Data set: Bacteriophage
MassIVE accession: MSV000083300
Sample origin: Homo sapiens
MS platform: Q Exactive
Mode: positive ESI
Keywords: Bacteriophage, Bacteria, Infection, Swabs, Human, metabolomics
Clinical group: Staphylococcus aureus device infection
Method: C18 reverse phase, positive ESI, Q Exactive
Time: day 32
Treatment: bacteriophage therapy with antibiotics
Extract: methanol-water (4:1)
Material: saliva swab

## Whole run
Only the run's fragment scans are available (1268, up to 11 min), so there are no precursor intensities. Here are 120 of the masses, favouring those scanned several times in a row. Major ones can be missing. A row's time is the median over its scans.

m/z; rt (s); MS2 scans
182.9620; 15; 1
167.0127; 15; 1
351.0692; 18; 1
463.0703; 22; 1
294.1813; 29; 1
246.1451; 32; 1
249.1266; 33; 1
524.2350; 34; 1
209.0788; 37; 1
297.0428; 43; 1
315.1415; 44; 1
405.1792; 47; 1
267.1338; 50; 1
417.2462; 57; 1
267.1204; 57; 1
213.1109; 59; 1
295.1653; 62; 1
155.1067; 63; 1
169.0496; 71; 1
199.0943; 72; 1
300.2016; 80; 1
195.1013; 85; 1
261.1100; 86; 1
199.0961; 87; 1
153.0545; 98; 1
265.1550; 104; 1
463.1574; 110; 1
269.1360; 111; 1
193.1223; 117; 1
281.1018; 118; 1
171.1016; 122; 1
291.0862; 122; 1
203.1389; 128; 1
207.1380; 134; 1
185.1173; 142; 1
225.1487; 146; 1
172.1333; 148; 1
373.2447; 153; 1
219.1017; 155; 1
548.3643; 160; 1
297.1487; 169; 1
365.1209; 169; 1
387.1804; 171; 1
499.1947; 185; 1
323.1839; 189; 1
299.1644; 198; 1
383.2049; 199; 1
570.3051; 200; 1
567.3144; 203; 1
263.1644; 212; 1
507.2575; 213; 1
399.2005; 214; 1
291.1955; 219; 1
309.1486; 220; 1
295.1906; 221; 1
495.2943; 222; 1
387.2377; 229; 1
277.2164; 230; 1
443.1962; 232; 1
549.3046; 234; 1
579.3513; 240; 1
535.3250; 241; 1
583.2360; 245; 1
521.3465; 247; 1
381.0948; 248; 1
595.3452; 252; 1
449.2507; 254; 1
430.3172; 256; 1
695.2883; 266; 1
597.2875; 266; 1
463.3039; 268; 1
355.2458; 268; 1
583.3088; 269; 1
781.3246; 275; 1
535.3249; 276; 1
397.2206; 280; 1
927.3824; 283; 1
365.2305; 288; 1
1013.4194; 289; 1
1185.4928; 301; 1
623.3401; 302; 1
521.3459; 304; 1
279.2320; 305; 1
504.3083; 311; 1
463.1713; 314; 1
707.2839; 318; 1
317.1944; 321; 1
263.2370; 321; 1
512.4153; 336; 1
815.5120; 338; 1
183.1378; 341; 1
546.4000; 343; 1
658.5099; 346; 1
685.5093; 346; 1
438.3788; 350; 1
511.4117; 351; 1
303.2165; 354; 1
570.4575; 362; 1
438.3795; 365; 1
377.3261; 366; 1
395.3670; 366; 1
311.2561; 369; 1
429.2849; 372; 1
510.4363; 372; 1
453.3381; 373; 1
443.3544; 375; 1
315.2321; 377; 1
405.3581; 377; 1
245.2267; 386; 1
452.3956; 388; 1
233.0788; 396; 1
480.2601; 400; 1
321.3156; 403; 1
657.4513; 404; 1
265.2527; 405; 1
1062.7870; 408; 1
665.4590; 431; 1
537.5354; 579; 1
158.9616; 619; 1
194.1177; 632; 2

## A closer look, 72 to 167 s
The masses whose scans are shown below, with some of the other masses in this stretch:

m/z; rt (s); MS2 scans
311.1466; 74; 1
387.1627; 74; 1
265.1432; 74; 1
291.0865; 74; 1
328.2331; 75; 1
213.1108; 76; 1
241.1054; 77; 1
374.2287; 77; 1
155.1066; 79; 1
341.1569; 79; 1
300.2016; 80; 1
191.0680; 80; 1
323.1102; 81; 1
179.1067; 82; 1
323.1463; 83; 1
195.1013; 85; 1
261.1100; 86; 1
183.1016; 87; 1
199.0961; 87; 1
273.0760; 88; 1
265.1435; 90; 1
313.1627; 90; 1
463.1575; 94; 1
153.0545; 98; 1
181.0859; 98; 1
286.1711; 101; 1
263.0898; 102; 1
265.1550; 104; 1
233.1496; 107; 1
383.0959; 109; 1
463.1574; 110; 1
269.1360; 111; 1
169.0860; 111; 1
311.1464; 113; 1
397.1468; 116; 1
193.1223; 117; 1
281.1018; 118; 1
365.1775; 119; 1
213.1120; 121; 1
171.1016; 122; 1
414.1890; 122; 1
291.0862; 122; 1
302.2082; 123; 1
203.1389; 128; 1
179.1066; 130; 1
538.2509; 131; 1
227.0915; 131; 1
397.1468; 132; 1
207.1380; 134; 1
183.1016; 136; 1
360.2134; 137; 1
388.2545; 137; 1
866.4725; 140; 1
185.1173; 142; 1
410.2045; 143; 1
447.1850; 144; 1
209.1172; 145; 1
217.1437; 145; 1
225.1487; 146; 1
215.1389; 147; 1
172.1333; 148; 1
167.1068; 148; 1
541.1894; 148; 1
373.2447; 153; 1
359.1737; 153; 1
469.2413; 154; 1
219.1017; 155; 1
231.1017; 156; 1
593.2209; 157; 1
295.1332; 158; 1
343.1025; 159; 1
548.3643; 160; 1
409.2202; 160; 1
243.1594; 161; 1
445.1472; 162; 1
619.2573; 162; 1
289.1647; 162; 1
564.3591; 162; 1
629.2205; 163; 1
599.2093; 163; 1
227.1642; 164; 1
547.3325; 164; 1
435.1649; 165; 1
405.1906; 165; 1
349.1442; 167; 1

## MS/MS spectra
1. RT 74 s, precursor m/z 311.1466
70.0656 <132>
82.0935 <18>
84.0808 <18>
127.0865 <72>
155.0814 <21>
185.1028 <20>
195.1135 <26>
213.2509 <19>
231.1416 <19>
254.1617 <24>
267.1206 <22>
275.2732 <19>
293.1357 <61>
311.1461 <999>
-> Precursor loses H2O to 293.1357. Candidate ion formulas, none certain: C12H19N6O4+, score 0.73. If right, neutral C12H18N6O4, [M+H]+. Under C12H19N6O4+: assigned product ions: 293.1357 C12H17N6O3+, 267.1206 C10H15N6O3+, 195.1135 C10H15N2O2+, 185.1028 C7H13N4O2+, 155.0814 C7H11N2O2+, 127.0865 C6H11N2O+, 84.0808 C5H10N+, 70.0656 C4H8N+. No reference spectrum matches.

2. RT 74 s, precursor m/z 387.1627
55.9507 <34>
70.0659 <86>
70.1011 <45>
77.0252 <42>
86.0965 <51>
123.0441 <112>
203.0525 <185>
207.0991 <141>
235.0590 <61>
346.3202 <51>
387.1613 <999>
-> Precursor loses C6H12O6 to 207.0991. Small ions: 123.0441 C7H7O2+, 86.0965 C5H12N+. Often a marker: 86.0965 (leucine or isoleucine immonium); isomers are possible. No confident formula. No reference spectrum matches.

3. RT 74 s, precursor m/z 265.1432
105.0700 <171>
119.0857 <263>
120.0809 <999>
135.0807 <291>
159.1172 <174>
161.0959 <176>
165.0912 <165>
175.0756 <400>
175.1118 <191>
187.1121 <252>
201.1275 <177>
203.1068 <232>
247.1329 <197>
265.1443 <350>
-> Precursor loses H2O to 247.1329, CH2O2 + H2O to 201.1275, C6H10O4 to 119.0857. Small ions: 165.0912 C10H13O2+, 159.1172 C12H15+, 135.0807 C9H11O+, 120.0809 C8H10N+, 119.0857 C9H11+, 105.0700 C8H9+. Often a marker: 120.0809 (phenylalanine immonium); isomers are possible. No confident formula. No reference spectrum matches.

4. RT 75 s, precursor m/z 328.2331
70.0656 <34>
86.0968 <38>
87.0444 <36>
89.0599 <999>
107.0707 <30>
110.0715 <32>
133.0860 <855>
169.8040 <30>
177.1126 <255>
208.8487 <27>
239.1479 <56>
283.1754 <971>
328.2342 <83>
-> [M+NH4]+ of C14H30O7; best candidate, uncertain: CCOCCOCCOCCOCCOCCOCCO. Class: Organooxygen compounds.
Peak formulas, by exact mass: 89.0599 C4H9O2+; 133.0860 C6H13O3+; 177.1126 C8H17O4+; 283.1754 C12H27O7+ loss of C2H7N; 328.2342 C14H34NO7+ (precursor)
Possible structures for C14H30O7 [M+NH4]+ (probability): CCOCCOCCOCCOCCOCCOCCO (0.63); not listed (0.37)

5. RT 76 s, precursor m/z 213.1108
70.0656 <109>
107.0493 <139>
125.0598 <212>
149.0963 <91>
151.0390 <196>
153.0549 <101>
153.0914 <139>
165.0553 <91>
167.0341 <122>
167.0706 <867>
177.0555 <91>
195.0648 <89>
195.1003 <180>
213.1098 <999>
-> Precursor loses H2O to 195.1003. Small ions: 167.0706 C9H11O3+, 153.0914 C9H13O2+, 153.0549 C8H9O3+, 149.0963 C10H13O+, 125.0598 C7H9O2+, 107.0493 C7H7O+, 70.0656 C4H8N+. No confident formula. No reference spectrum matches.

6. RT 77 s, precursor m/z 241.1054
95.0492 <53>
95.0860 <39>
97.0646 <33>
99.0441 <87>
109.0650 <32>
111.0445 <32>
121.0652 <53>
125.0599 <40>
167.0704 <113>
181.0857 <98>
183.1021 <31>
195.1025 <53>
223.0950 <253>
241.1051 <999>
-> Tentative composition C10H18NaO5+. This scan alone may not settle the call.
Peak formulas, by exact mass: 95.0492 C6H7O+; 95.0860 C7H11+; 97.0646 C6H9O+; 99.0441 C5H7O2+; 109.0650 C7H9O+; 111.0445 C6H7O2+; 121.0652 C8H9O+; 125.0599 C7H9O2+; 167.0704 C9H11O3+; 181.0857 C10H13O3+; 183.1021 C10H15O3+; 223.0950 C10H16NaO4+ loss of H2O; 241.1051 C10H18NaO5+ (precursor)

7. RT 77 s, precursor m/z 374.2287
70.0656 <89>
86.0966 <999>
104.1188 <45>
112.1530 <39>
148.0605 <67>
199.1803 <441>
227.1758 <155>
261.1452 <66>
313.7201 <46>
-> [M+H]+ of C17H31N3O6; a weak lead is Ile-Ile-Glu, CCC(C)C(N)C(=O)NC(C(=O)NC(CCC(=O)O)C(=O)O)C(C)CC or something close to it.
Peak formulas, by exact mass: 70.0656 C4H8N+; 86.0966 C5H12N+; 104.1188 C4H14N3+; 148.0605 C5H10NO4+; 199.1803 C11H23N2O+; 227.1758 C12H23N2O2+; 261.1452 C11H21N2O5+
Possible structures for C17H31N3O6 [M+H]+ (probability): Ile-Ile-Glu, CCC(C)C(N)C(=O)NC(C(=O)NC(CCC(=O)O)C(=O)O)C(C)CC (0.16); Leu-Leu-Glu, CC(C)CC(N)C(=O)NC(CC(C)C)C(=O)NC(CCC(=O)O)C(=O)O (0.10); Ile-Leu-Glu, CCC(C)C(N)C(=O)NC(CC(C)C)C(=O)NC(CCC(=O)O)C(=O)O (0.07); Leu-Ile-Glu, CCC(C)C(NC(=O)C(N)CC(C)C)C(=O)NC(CCC(=O)O)C(=O)O (0.05); not listed (0.62)

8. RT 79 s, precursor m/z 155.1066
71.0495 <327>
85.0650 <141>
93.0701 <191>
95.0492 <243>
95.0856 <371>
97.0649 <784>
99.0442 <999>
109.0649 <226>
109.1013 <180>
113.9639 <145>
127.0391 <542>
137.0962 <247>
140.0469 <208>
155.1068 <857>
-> Likely formula C9H14O2 ([M+H]+, ion C9H15O2+).
Peak formulas, by exact mass: 71.0495 C4H7O+ loss of C5H8O; 85.0650 C5H9O+ loss of C4H6O; 93.0701 C7H9+ loss of C2H6O2; 95.0492 C6H7O+ loss of C3H8O; 95.0856 C7H11+ loss of C2H4O2; 97.0649 C6H9O+ loss of C3H6O; 99.0442 C5H7O2+ loss of C4H8; 109.0649 C7H9O+ loss of C2H6O; 109.1013 C8H13+ loss of CH2O2; 137.0962 C9H13O+ loss of H2O; 155.1068 C9H15O2+ (precursor)

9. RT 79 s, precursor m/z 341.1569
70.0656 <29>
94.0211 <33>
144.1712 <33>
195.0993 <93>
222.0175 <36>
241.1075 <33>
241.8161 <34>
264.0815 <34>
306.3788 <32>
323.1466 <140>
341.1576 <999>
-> Precursor loses H2O to 323.1466, C6H10O4 to 195.0993. Small ions: 70.0656 C4H8N+. Often a marker: 70.0656 (proline immonium); isomers are possible. No confident formula. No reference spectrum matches.

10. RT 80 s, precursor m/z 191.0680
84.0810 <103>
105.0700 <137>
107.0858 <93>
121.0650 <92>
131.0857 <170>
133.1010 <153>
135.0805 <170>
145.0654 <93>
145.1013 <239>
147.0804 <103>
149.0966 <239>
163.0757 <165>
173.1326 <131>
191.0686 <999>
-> Small ions: 135.0805 C9H11O+, 121.0650 C8H9O+, 107.0858 C8H11+, 105.0700 C8H9+, 84.0810 C5H10N+. Often a marker: 84.0810 (lysine or pipecolate immonium); isomers are possible. No confident formula. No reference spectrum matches.

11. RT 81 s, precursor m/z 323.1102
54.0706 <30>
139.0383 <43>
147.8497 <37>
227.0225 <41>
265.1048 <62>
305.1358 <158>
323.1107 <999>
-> Tentative composition C14H20NaO7+.

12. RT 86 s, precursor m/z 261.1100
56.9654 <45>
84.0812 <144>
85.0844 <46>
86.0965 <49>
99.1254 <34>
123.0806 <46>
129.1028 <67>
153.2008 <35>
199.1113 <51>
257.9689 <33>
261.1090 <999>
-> Small ions: 129.1028 C6H13N2O+, 123.0806 C8H11O+, 86.0965 C5H12N+, 84.0812 C5H10N+. Often a marker: 86.0965 (leucine or isoleucine immonium), 84.0812 (lysine or pipecolate immonium); isomers are possible. No confident formula. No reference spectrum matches.

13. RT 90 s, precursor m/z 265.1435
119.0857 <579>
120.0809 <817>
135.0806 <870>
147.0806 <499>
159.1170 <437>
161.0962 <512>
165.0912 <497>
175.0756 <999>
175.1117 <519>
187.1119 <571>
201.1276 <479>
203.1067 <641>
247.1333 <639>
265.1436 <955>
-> Precursor loses H2O to 247.1333, CH2O2 + H2O to 201.1276, C6H10O4 to 119.0857. Small ions: 165.0912 C10H13O2+, 159.1170 C12H15+, 135.0806 C9H11O+, 120.0809 C8H10N+, 119.0857 C9H11+. Often a marker: 120.0809 (phenylalanine immonium); isomers are possible. No confident formula. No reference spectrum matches.

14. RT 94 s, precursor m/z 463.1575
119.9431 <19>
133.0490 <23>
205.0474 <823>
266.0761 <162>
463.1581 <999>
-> Tentative composition C21H28NaO10+.
Peak formulas, by exact mass: 205.0474 C9H10NaO4+; 266.0761 C11H15NaO6+•; 463.1581 C21H28NaO10+ (precursor)

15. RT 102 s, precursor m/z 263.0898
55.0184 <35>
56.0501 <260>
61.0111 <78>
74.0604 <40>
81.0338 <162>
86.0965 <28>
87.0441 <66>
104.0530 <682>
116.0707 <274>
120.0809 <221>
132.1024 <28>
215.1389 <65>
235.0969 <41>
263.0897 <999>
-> Small ions: 120.0809 C8H10N+, 116.0707 C5H10NO2+, 87.0441 C4H7O2+, 81.0338 C5H5O+, 74.0604 C3H8NO+, 56.0501 C3H6N+, 55.0184 C3H3O+. Often a marker: 120.0809 (phenylalanine immonium); isomers are possible. No confident formula. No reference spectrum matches.

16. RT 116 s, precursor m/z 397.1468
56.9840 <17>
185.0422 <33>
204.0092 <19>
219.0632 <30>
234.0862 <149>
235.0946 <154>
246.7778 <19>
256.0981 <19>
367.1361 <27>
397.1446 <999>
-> Precursor loses CH2O to 367.1361, C6H10O5 to 235.0946. Candidate ion formulas, none certain: C17H26NaO9+, score 0.53. If right, neutral C17H26O9, [M+Na]+. Under C17H26NaO9+: fragments: 367.1361 C16H24NaO8+, 235.0946 C11H16NaO4+, 219.0632 C10H12NaO4+, 185.0422 C6H10NaO5+. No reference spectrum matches.

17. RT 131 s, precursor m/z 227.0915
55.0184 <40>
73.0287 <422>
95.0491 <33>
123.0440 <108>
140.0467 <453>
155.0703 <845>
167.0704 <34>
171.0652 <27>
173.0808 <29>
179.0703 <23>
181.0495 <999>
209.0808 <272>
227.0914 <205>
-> Likely COc1cc(C(=O)CCO)cc(OC)c1O (C11H14O5, [M+H]+).
Peak formulas, by exact mass: 55.0184 C3H3O+; 73.0287 C3H5O2+; 123.0440 C7H7O2+; 140.0467 C7H8O3+•; 155.0703 C8H11O3+ (*c1cc(OC)c(O)c(OC)c1); 181.0495 C9H9O4+ loss of C2H6O; 209.0808 C11H13O4+ loss of H2O; 227.0914 C11H15O5+ (precursor)
Possible structures for C11H14O5 [M+H]+ (probability): COc1cc(C(=O)CCO)cc(OC)c1O (0.73); not listed (0.27)

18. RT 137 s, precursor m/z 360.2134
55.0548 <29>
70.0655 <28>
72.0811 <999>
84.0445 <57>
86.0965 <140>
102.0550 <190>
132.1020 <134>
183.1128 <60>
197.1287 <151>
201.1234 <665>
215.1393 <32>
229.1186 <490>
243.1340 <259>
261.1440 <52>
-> Likely formula C16H29N3O6 ([M+H]+, ion C16H30N3O6+).
Peak formulas, by exact mass: 72.0811 C4H10N+; 84.0445 C4H6NO+; 86.0965 C5H12N+; 102.0550 C4H8NO2+; 132.1020 C6H14NO2+; 183.1128 C9H15N2O2+; 197.1287 C10H17N2O2+; 201.1234 C9H17N2O3+; 229.1186 C10H17N2O4+; 243.1340 C11H19N2O4+; 261.1440 C11H21N2O5+ loss of C5H9NO
Possible structures for C16H29N3O6 [M+H]+ (probability): Val-Glu-Ile, CCC(C)C(NC(=O)C(CCC(=O)O)NC(=O)C(N)C(C)C)C(=O)O (0.07); Glu-Val-Ile, CCC(C)C(NC(=O)C(NC(=O)C(N)CCC(=O)O)C(C)C)C(=O)O (0.03); not listed (0.90)

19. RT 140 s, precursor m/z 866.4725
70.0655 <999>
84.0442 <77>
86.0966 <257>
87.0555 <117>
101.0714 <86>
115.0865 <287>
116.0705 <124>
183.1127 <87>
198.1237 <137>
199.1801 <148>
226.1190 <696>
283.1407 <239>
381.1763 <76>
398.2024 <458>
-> Small ions: 116.0705 C5H10NO2+, 115.0865 C5H11N2O+, 101.0714 C4H9N2O+, 87.0555 C3H7N2O+, 86.0966 C5H12N+, 84.0442 C4H6NO+, 70.0655 C4H8N+. Often a marker: 86.0966 (leucine or isoleucine immonium), 70.0655 (proline immonium); isomers are possible. No confident formula. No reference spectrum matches.

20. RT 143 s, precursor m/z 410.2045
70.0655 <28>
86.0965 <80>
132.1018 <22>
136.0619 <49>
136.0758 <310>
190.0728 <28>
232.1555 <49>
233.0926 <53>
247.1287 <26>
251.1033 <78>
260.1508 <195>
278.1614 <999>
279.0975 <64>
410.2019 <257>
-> Tentative composition C18H28N5O6+.
Peak formulas, by exact mass: 86.0965 C5H12N+; 136.0619 C5H6N5+; 136.0758 C8H10NO+; 233.0926 C12H13N2O3+; 251.1033 C12H15N2O4+; 260.1508 C13H18N5O+; 278.1614 C13H20N5O2+; 279.0975 C13H15N2O5+; 410.2019 C18H28N5O6+ (precursor)

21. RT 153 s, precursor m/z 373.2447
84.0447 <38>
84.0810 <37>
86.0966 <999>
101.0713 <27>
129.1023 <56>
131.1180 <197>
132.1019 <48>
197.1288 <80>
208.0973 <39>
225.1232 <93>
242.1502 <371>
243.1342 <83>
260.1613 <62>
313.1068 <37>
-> [M+H]+ of C17H32N4O5; a weak lead is Gln-Leu-Ile, CCC(C)C(NC(=O)C(CC(C)C)NC(=O)C(N)CCC(N)=O)C(=O)O or something close to it.
Peak formulas, by exact mass: 86.0966 C5H12N+; 129.1023 C6H13N2O+; 131.1180 C6H15N2O+; 132.1019 C6H14NO2+; 197.1288 C10H17N2O2+; 225.1232 C11H17N2O3+; 242.1502 C11H20N3O3+; 243.1342 C11H19N2O4+; 260.1613 C11H22N3O4+

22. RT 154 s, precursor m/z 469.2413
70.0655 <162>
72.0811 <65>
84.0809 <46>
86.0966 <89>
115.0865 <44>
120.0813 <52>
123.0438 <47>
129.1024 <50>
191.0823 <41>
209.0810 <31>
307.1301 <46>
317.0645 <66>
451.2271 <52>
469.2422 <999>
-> Small ions: 129.1024 C6H13N2O+, 123.0438 C7H7O2+, 120.0813 C8H10N+, 115.0865 C5H11N2O+, 86.0966 C5H12N+, 84.0809 C5H10N+, 72.0811 C4H10N+, 70.0655 C4H8N+. Often a marker: 120.0813 (phenylalanine immonium), 86.0966 (leucine or isoleucine immonium), 84.0809 (lysine or pipecolate immonium); isomers are possible. Candidate ion formulas, none certain: C20H33N6O7+, score 0.19. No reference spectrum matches.

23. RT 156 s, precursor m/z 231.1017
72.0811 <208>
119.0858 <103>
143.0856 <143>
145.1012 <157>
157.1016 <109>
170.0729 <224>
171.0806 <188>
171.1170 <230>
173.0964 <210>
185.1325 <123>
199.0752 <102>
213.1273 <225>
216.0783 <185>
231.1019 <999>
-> Precursor loses CH4O to 199.0752, C2H4O2 to 171.0806, C2H2O3 to 157.1016, C3H2O3 to 145.1012. Small ions: 171.1170 C13H15+, 157.1016 C12H13+, 145.1012 C11H13+, 143.0856 C11H11+, 119.0858 C9H11+, 72.0811 C4H10N+. No confident formula. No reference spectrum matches.

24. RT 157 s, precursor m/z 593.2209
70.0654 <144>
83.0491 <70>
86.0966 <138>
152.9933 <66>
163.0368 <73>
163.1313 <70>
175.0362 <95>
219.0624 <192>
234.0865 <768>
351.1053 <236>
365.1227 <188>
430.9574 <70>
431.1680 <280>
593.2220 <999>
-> Precursor loses C6H10O5 to 431.1680. Small ions: 86.0966 C5H12N+, 83.0491 C5H7O+, 70.0654 C4H8N+. Often a marker: 86.0966 (leucine or isoleucine immonium), 70.0654 (proline immonium); isomers are possible. No confident formula. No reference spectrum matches.

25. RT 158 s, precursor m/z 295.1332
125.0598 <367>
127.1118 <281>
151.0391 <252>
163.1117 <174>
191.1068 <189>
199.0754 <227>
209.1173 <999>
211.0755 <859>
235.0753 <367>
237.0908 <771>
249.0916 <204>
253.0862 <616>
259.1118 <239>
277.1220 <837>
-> Composition C19H19O3+; not identified further.
Peak formulas, by exact mass: 125.0598 C7H9O2+; 151.0391 C8H7O3+; 163.1117 C11H15O+; 191.1068 C12H15O2+; 199.0754 C13H11O2+ loss of C6H8O; 211.0755 C14H11O2+ loss of C5H8O; 235.0753 C16H11O2+ loss of C3H8O; 237.0908 C16H13O2+ loss of C3H6O; 249.0916 C17H13O2+ loss of C2H6O; 253.0862 C16H13O3+ loss of C3H6; 259.1118 C19H15O+ loss of 2 H2O; 277.1220 C19H17O2+ loss of H2O

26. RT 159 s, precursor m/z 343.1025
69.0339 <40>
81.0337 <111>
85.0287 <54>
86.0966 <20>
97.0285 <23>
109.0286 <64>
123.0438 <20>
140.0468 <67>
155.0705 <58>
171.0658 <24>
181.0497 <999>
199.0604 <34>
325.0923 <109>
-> [M+H-H2O]+ of C15H20O10; a weak lead is COc1cc(C(=O)OCC2OC(O)C(O)C(O)C2O)cc(OC)c1O or something close to it. Class: Tannins.
Peak formulas, by exact mass: 69.0339 C4H5O+; 81.0337 C5H5O+; 85.0287 C4H5O2+; 109.0286 C6H5O2+; 155.0705 C8H11O3+; 181.0497 C9H9O4+; 325.0923 C15H17O8+ loss of H2O

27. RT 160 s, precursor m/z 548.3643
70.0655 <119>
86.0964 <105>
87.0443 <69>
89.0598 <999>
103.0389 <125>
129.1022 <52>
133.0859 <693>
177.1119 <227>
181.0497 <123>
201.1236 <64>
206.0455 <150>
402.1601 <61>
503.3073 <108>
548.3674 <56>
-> Tentative composition C24H54NO12+.
Peak formulas, by exact mass: 70.0655 C4H8N+; 86.0964 C5H12N+; 87.0443 C4H7O2+; 89.0598 C4H9O2+; 103.0389 C4H7O3+; 133.0859 C6H13O3+; 177.1119 C8H17O4+; 181.0497 C9H9O4+; 206.0455 C10H8NO4+; 503.3073 C22H47O12+ loss of C2H7N; 548.3674 C24H54NO12+ (precursor)

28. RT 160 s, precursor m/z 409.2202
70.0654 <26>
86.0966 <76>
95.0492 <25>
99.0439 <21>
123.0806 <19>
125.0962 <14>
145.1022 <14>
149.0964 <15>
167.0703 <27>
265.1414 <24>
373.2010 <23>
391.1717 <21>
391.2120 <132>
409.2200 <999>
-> Small ions: 149.0964 C10H13O+, 125.0962 C8H13O+, 123.0806 C8H11O+, 99.0439 C5H7O2+, 95.0492 C6H7O+, 86.0966 C5H12N+, 70.0654 C4H8N+. Often a marker: 86.0966 (leucine or isoleucine immonium), 70.0654 (proline immonium); isomers are possible. No confident formula. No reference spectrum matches.

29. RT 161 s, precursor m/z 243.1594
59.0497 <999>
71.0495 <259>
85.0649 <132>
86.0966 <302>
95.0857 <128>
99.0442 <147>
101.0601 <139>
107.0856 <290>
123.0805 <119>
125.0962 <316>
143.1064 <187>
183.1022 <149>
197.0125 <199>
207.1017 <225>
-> Small ions: 143.1064 C8H15O2+, 125.0962 C8H13O+, 123.0805 C8H11O+, 107.0856 C8H11+, 101.0601 C5H9O2+, 99.0442 C5H7O2+, 95.0857 C7H11+, 86.0966 C5H12N+, 85.0649 C5H9O+, 71.0495 C4H7O+, 59.0497 C3H7O+. Often a marker: 86.0966 (leucine or isoleucine immonium); isomers are possible. No confident formula. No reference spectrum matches.

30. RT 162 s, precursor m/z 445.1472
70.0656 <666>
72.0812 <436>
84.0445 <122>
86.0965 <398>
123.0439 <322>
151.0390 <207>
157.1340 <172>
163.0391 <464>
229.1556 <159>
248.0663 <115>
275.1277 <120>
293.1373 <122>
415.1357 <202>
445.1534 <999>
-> Small ions: 157.1340 C8H17N2O+, 123.0439 C7H7O2+, 86.0965 C5H12N+, 84.0445 C4H6NO+, 72.0812 C4H10N+, 70.0656 C4H8N+. Often a marker: 86.0965 (leucine or isoleucine immonium), 84.0445 (glutamate or glutamine fragment), 70.0656 (proline immonium); isomers are possible. Candidate ion formulas, none certain: C19H21N6O7+, score 0.13. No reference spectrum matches.

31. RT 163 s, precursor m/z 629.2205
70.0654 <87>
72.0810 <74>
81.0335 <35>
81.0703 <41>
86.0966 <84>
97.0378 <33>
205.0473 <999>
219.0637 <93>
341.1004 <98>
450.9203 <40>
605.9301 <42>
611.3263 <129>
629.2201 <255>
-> Likely formula C30H38O13 ([M+Na]+, ion C30H38NaO13+).
Peak formulas, by exact mass: 81.0703 C6H9+; 205.0473 C9H10NaO4+; 219.0637 C10H12NaO4+; 341.1004 C17H18NaO6+; 629.2201 C30H38NaO13+ (precursor)

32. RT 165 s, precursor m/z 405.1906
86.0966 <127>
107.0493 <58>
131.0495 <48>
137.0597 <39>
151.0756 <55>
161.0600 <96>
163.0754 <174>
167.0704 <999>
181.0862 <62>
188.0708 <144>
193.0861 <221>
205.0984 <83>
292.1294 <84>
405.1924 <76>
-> Small ions: 151.0756 C9H11O2+, 107.0493 C7H7O+, 86.0966 C5H12N+. No confident formula. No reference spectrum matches.

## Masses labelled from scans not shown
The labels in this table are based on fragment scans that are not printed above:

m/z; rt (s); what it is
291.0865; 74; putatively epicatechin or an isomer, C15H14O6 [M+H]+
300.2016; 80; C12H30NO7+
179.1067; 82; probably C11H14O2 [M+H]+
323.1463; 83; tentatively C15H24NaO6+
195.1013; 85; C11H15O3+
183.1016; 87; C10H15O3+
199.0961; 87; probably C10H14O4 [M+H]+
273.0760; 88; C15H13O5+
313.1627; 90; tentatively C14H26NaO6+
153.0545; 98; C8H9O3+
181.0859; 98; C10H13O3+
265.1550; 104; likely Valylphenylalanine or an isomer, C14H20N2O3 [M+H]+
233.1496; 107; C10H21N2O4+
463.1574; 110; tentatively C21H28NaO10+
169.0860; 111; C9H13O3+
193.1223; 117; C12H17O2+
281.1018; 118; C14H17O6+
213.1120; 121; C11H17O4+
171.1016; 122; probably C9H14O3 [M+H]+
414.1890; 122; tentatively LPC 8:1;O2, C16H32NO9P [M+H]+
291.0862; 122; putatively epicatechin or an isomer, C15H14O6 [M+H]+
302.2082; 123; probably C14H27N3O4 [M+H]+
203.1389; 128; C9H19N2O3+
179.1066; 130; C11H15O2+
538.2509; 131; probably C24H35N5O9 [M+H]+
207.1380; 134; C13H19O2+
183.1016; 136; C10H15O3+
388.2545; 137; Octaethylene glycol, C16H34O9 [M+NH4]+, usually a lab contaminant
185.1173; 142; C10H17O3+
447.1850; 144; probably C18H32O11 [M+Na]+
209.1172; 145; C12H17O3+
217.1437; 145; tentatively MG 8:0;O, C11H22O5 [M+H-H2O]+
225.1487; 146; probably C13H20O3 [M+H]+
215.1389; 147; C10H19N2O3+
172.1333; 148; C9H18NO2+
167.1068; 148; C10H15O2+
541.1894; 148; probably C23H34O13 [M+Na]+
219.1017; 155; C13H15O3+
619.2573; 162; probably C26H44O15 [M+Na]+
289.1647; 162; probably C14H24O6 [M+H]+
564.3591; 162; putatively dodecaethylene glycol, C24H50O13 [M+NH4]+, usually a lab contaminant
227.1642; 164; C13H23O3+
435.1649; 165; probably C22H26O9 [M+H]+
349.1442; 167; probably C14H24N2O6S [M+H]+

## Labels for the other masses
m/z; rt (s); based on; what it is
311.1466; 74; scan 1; unknown
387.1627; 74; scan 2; unknown
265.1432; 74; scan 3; unknown
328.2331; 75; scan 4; tentatively CCOCCOCCOCCOCCOCCOCCO, C14H30O7 [M+NH4]+, usually a lab contaminant
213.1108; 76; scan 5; unknown
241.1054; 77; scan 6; tentatively C10H18NaO5+
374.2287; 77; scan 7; tentatively Ile-Ile-Glu or an isomer, C17H31N3O6 [M+H]+
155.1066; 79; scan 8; probably C9H14O2 [M+H]+
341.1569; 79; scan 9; unknown
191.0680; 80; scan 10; unknown
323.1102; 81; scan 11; tentatively C14H20NaO7+
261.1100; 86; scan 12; unknown
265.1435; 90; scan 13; unknown
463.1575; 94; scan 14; tentatively C21H28NaO10+
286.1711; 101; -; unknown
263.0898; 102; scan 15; unknown
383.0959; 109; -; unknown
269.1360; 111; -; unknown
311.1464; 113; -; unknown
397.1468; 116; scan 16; unknown
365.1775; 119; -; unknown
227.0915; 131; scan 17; likely COc1cc(C(=O)CCO)cc(OC)c1O, C11H14O5 [M+H]+
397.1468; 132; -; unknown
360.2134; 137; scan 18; probably C16H29N3O6 [M+H]+
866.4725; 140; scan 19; unknown
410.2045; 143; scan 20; tentatively C18H28N5O6+
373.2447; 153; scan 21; tentatively Gln-Leu-Ile or an isomer, C17H32N4O5 [M+H]+
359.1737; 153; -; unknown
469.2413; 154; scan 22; unknown
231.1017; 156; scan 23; unknown
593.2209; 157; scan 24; unknown
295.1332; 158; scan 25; C19H19O3+
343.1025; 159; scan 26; tentatively COc1cc(C(=O)OCC2OC(O)C(O)C(O)C2O)cc(OC)c1O or an isomer, C15H20O10 [M+H-H2O]+
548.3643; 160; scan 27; tentatively C24H54NO12+, in a PEG-type series, so probably a contaminant
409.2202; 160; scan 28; unknown
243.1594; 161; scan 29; unknown
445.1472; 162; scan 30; unknown
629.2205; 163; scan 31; probably C30H38O13 [M+Na]+
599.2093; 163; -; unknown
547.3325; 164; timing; probably [M+H]+ of the molecule that gives 564.3591 (putatively dodecaethylene glycol), usually a lab contaminant
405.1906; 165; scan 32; unknown

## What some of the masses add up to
- At 162 s, 2 masses probably come from one molecule, putatively dodecaethylene glycol (C24H50O13), usually a lab contaminant: 564.3591 [M+NH4]+ and 547.3325 [M+H]+.